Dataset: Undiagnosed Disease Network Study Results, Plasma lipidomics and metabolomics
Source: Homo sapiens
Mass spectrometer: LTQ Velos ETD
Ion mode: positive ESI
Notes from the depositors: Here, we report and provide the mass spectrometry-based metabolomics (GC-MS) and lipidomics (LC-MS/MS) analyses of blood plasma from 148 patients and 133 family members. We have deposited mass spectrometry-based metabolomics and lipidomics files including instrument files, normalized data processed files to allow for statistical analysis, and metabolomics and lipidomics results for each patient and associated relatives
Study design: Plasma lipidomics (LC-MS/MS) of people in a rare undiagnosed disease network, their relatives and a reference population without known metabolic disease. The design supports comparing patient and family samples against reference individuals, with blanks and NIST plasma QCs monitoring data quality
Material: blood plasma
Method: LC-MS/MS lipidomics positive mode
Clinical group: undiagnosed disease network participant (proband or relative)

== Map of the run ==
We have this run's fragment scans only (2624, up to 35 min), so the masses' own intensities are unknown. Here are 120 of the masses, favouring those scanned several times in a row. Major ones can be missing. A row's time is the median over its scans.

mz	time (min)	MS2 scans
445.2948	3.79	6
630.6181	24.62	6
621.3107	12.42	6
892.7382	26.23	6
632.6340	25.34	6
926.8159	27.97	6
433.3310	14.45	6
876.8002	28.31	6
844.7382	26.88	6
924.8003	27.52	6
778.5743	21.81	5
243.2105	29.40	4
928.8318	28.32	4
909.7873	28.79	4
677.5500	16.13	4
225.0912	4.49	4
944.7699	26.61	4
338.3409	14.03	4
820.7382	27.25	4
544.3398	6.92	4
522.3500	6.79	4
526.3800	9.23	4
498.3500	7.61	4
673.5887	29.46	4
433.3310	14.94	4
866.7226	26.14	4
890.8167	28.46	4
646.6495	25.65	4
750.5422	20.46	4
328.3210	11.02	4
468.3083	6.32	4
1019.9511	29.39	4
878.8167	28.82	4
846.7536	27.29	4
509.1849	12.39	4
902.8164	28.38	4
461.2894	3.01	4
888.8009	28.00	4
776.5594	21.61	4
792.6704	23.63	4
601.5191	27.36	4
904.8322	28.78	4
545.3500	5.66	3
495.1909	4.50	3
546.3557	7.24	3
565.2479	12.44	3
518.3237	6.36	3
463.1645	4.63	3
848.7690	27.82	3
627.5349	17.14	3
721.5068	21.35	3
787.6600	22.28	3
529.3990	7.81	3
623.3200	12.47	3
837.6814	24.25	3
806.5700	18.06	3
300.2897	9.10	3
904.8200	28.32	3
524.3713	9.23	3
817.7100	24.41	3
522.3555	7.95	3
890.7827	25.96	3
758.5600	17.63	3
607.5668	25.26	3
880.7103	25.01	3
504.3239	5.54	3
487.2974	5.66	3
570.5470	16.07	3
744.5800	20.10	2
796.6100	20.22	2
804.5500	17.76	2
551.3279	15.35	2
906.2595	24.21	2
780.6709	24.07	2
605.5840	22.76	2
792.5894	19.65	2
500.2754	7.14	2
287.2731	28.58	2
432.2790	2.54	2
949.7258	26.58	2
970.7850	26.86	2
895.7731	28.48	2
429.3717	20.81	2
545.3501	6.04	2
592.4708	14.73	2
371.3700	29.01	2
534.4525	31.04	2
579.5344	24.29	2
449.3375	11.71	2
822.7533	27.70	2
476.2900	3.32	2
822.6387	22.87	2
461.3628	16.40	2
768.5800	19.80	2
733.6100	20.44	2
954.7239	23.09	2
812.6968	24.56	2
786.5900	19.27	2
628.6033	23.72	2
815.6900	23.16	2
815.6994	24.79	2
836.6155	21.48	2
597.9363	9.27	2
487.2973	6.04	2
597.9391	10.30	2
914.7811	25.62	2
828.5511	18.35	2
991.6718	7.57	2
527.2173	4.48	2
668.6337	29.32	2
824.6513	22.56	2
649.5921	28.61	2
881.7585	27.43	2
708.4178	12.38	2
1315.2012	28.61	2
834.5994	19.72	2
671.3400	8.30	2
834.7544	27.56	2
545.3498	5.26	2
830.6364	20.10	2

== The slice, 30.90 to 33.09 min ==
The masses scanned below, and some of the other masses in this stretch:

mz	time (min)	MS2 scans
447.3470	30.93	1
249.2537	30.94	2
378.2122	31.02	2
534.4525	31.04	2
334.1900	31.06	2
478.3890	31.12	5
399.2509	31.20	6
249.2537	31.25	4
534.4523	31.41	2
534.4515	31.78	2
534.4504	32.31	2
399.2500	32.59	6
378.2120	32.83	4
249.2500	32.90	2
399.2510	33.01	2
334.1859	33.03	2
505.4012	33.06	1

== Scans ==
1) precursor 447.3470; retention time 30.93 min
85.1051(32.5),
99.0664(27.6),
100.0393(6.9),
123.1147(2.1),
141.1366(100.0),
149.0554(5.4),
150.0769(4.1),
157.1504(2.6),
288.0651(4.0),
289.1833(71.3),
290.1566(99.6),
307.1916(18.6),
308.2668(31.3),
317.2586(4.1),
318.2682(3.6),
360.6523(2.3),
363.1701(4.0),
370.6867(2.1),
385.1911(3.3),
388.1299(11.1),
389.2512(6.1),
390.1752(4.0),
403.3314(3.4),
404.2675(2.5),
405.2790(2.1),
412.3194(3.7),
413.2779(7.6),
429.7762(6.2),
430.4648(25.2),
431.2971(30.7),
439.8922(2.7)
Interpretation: Best ion formula, uncertain: C28H47O4+. Some main peaks are unassigned, so the spectrum may be mixed.

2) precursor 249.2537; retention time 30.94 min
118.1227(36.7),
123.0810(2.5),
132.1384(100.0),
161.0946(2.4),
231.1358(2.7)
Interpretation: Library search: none. No formula scored well. Low-mass fragments fit 132.1384 C7H18NO+, 118.1227 C6H16NO+.

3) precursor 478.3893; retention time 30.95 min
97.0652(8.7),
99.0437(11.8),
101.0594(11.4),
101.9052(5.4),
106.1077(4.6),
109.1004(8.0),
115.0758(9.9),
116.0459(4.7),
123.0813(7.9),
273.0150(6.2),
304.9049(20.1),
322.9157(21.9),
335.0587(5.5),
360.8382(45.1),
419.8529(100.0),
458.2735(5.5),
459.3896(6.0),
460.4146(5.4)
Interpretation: Best ion formula, uncertain: C29H52NO4+. This scan alone may not settle the call.

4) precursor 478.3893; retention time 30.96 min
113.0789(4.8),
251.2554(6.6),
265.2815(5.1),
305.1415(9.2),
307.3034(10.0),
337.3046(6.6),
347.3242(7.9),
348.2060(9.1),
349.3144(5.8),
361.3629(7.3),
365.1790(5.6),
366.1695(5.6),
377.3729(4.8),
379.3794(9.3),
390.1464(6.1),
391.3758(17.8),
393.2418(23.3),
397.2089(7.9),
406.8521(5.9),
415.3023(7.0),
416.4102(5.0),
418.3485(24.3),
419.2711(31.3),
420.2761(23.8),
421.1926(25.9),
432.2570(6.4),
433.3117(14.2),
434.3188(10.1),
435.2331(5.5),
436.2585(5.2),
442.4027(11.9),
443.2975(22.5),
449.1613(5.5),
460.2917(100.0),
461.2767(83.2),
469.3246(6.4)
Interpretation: Best ion formula, uncertain: C29H52NO4+.

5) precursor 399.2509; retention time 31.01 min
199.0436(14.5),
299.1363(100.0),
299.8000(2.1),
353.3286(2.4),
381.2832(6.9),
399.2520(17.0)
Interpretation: Best ion formula, uncertain: C18H40O7P+. This scan alone may not settle the call. Some main peaks are unassigned, so the spectrum may be mixed.

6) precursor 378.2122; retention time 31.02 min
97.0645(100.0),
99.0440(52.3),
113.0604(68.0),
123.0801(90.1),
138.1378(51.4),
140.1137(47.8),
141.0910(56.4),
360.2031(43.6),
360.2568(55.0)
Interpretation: Best ion formula, uncertain: C17H32NO8+. This scan alone may not settle the call.
Annotated peaks:
- 360.2031: C17H30NO7+ (H2O lost)
- 141.0910: C8H13O2+
- 123.0801: C8H11O+
- 113.0604: C6H9O2+
- 99.0440: C5H7O2+
- 97.0645: C6H9O+

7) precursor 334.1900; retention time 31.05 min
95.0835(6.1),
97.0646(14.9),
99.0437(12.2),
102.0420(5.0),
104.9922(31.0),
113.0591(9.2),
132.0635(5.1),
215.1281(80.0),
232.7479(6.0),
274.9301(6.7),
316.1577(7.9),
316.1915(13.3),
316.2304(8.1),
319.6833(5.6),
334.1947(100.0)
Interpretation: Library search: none. No formula scored well. Low-mass fragments fit 99.0437 C5H7O2+, 97.0646 C6H9O+.

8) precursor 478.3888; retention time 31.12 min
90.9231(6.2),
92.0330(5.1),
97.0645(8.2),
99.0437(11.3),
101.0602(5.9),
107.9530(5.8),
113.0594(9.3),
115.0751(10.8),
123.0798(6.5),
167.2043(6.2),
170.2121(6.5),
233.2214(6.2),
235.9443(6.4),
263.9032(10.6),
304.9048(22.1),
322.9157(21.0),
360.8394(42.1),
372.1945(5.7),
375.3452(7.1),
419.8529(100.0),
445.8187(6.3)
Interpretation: Best ion formula, uncertain: C29H52NO4+. This scan alone may not settle the call.

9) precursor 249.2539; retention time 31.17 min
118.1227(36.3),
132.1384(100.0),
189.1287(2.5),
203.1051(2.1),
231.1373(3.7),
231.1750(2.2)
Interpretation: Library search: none. No formula scored well. Low-mass fragments fit 132.1384 C7H18NO+, 118.1227 C6H16NO+.

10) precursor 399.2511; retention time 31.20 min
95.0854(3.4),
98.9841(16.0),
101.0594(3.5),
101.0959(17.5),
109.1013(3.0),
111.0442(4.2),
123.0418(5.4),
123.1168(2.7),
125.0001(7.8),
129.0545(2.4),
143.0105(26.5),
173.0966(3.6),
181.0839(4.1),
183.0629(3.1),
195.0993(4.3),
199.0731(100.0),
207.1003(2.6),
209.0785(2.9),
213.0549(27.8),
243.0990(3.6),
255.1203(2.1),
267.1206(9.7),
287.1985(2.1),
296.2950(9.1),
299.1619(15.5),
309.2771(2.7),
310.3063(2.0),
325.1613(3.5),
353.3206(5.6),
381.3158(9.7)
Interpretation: Tentatively Tri(butoxyethyl)phosphate, CCCCOCCOP(=O)(OCCOCCCC)OCCOCCCC (C18H39O7P, [M+H]+). Likely class: Organic phosphoric acids and derivatives.
Chance of each structure for C18H39O7P [M+H]+:
- 54% Tri(butoxyethyl)phosphate, CCCCOCCOP(=O)(OCCOCCCC)OCCOCCCC
- 46% something else
Annotated peaks:
- 299.1619: C12H28O6P+
- 199.0731: C6H16O5P+
- 143.0105: C2H8O5P+
- 125.0001: C2H6O4P+
- 111.0442: C6H7O2+
- 101.0959: C6H13O+
- 98.9841: H4O4P+

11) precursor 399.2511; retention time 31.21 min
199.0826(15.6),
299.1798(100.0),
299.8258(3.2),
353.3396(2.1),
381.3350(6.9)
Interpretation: Ion formula C18H40O7P+; adduct and structure open. This scan alone may not settle the call.

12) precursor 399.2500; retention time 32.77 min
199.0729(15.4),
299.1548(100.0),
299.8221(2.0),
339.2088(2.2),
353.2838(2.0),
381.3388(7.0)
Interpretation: Ion formula C18H40O7P+; adduct and structure open. This scan alone may not settle the call. Some main peaks are unassigned, so the spectrum may be mixed.

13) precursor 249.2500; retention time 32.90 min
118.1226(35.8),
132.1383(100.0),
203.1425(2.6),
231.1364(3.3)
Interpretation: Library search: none. No formula scored well.

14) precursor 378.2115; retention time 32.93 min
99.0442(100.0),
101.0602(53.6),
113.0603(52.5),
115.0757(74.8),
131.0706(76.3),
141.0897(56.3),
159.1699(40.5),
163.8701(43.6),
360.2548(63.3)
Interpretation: Best ion formula, uncertain: C17H32NO8+.
Chance of each structure for C17H28O8 [M+NH4]+:
- 11% CC1(C)OC2COC3(C4OC(C)(C)OC4CO)OC(C)(C)OC3C2O1
- 89% something else
Annotated peaks:
- 131.0706: C6H11O3+
- 115.0757: C6H11O2+
- 113.0603: C6H9O2+
- 101.0602: C5H9O2+
- 99.0442: C5H7O2+

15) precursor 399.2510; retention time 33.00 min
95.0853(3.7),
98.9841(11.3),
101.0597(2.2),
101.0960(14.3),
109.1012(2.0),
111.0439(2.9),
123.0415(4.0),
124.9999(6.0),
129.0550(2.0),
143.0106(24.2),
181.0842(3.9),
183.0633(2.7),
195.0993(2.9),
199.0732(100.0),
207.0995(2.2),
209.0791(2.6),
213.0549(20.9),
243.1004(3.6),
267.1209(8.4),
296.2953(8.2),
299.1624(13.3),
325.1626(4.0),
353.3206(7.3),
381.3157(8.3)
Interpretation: Tentatively Tri(butoxyethyl)phosphate, CCCCOCCOP(=O)(OCCOCCCC)OCCOCCCC (C18H39O7P, [M+H]+). Likely class: Organic phosphoric acids and derivatives.
Chance of each structure for C18H39O7P [M+H]+:
- 54% Tri(butoxyethyl)phosphate, CCCCOCCOP(=O)(OCCOCCCC)OCCOCCCC
- 46% something else
Annotated peaks:
- 299.1624: C12H28O6P+
- 199.0732: C6H16O5P+
- 143.0106: C2H8O5P+
- 124.9999: C2H6O4P+
- 101.0960: C6H13O+
- 98.9841: H4O4P+

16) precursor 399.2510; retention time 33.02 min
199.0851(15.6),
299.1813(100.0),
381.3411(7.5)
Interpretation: Ion formula C18H40O7P+; adduct and structure open. This scan alone may not settle the call. Some main peaks are unassigned, so the spectrum may be mixed.

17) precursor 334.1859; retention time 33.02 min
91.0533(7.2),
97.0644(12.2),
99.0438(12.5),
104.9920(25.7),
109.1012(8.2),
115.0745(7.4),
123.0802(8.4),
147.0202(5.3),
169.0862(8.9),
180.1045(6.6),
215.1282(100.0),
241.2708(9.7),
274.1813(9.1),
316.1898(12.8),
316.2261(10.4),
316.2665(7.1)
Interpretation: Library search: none. Tentative formulas, best first: C15H28NO7+ 0.54. Assuming C15H28NO7+: assigned product ions: 215.1282 C11H19O4+, 169.0862 C9H13O3+, 123.0802 C8H11O+, 115.0745 C6H11O2+, 109.1012 C8H13+, 99.0438 C5H7O2+, 97.0644 C6H9O+, 91.0533 C7H7+.

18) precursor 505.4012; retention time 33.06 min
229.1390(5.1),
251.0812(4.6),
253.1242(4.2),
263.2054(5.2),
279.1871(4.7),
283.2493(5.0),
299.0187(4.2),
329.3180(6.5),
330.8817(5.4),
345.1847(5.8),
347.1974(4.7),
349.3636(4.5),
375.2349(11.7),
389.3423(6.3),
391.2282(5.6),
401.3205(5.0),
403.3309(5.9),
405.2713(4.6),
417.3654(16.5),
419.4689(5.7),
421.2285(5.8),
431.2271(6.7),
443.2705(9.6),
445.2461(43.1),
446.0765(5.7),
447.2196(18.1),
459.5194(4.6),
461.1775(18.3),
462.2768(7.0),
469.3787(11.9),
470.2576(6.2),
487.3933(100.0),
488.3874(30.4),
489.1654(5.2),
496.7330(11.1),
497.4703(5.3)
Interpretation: Best ion formula, uncertain: C30H53N2O4+. This scan alone may not settle the call.

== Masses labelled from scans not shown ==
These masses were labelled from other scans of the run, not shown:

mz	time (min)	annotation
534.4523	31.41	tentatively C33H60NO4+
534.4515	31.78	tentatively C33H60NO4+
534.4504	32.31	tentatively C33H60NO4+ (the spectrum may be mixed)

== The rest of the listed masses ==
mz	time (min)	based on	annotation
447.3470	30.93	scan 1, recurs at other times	tentatively C28H47O4+ (the spectrum may be mixed) (perhaps background, or a peak's tail)
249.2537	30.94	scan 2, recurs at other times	unknown (perhaps background, or a peak's tail)
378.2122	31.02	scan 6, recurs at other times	tentatively C17H32NO8+ (perhaps background, or a peak's tail)
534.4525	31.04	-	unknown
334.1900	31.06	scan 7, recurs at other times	unknown (perhaps background, or a peak's tail)
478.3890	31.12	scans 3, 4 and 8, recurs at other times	tentatively C29H52NO4+ (perhaps background, or a peak's tail)
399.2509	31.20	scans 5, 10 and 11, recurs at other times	tentatively Tri(butoxyethyl)phosphate, C18H39O7P [M+H]+, usually a lab contaminant (perhaps background, or a peak's tail)
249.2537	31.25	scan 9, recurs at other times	unknown (perhaps background, or a peak's tail)
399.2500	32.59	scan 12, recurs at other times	probably C18H40O7P+ (the spectrum may be mixed) (perhaps background, or a peak's tail)
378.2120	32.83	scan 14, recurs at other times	tentatively C17H32NO8+ (perhaps background, or a peak's tail)
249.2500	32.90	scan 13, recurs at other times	unknown (perhaps background, or a peak's tail)
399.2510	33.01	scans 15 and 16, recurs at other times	tentatively Tri(butoxyethyl)phosphate, C18H39O7P [M+H]+, usually a lab contaminant (perhaps background, or a peak's tail)
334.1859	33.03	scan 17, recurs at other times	unknown (perhaps background, or a peak's tail)
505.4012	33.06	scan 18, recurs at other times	tentatively C30H53N2O4+ (perhaps background, or a peak's tail)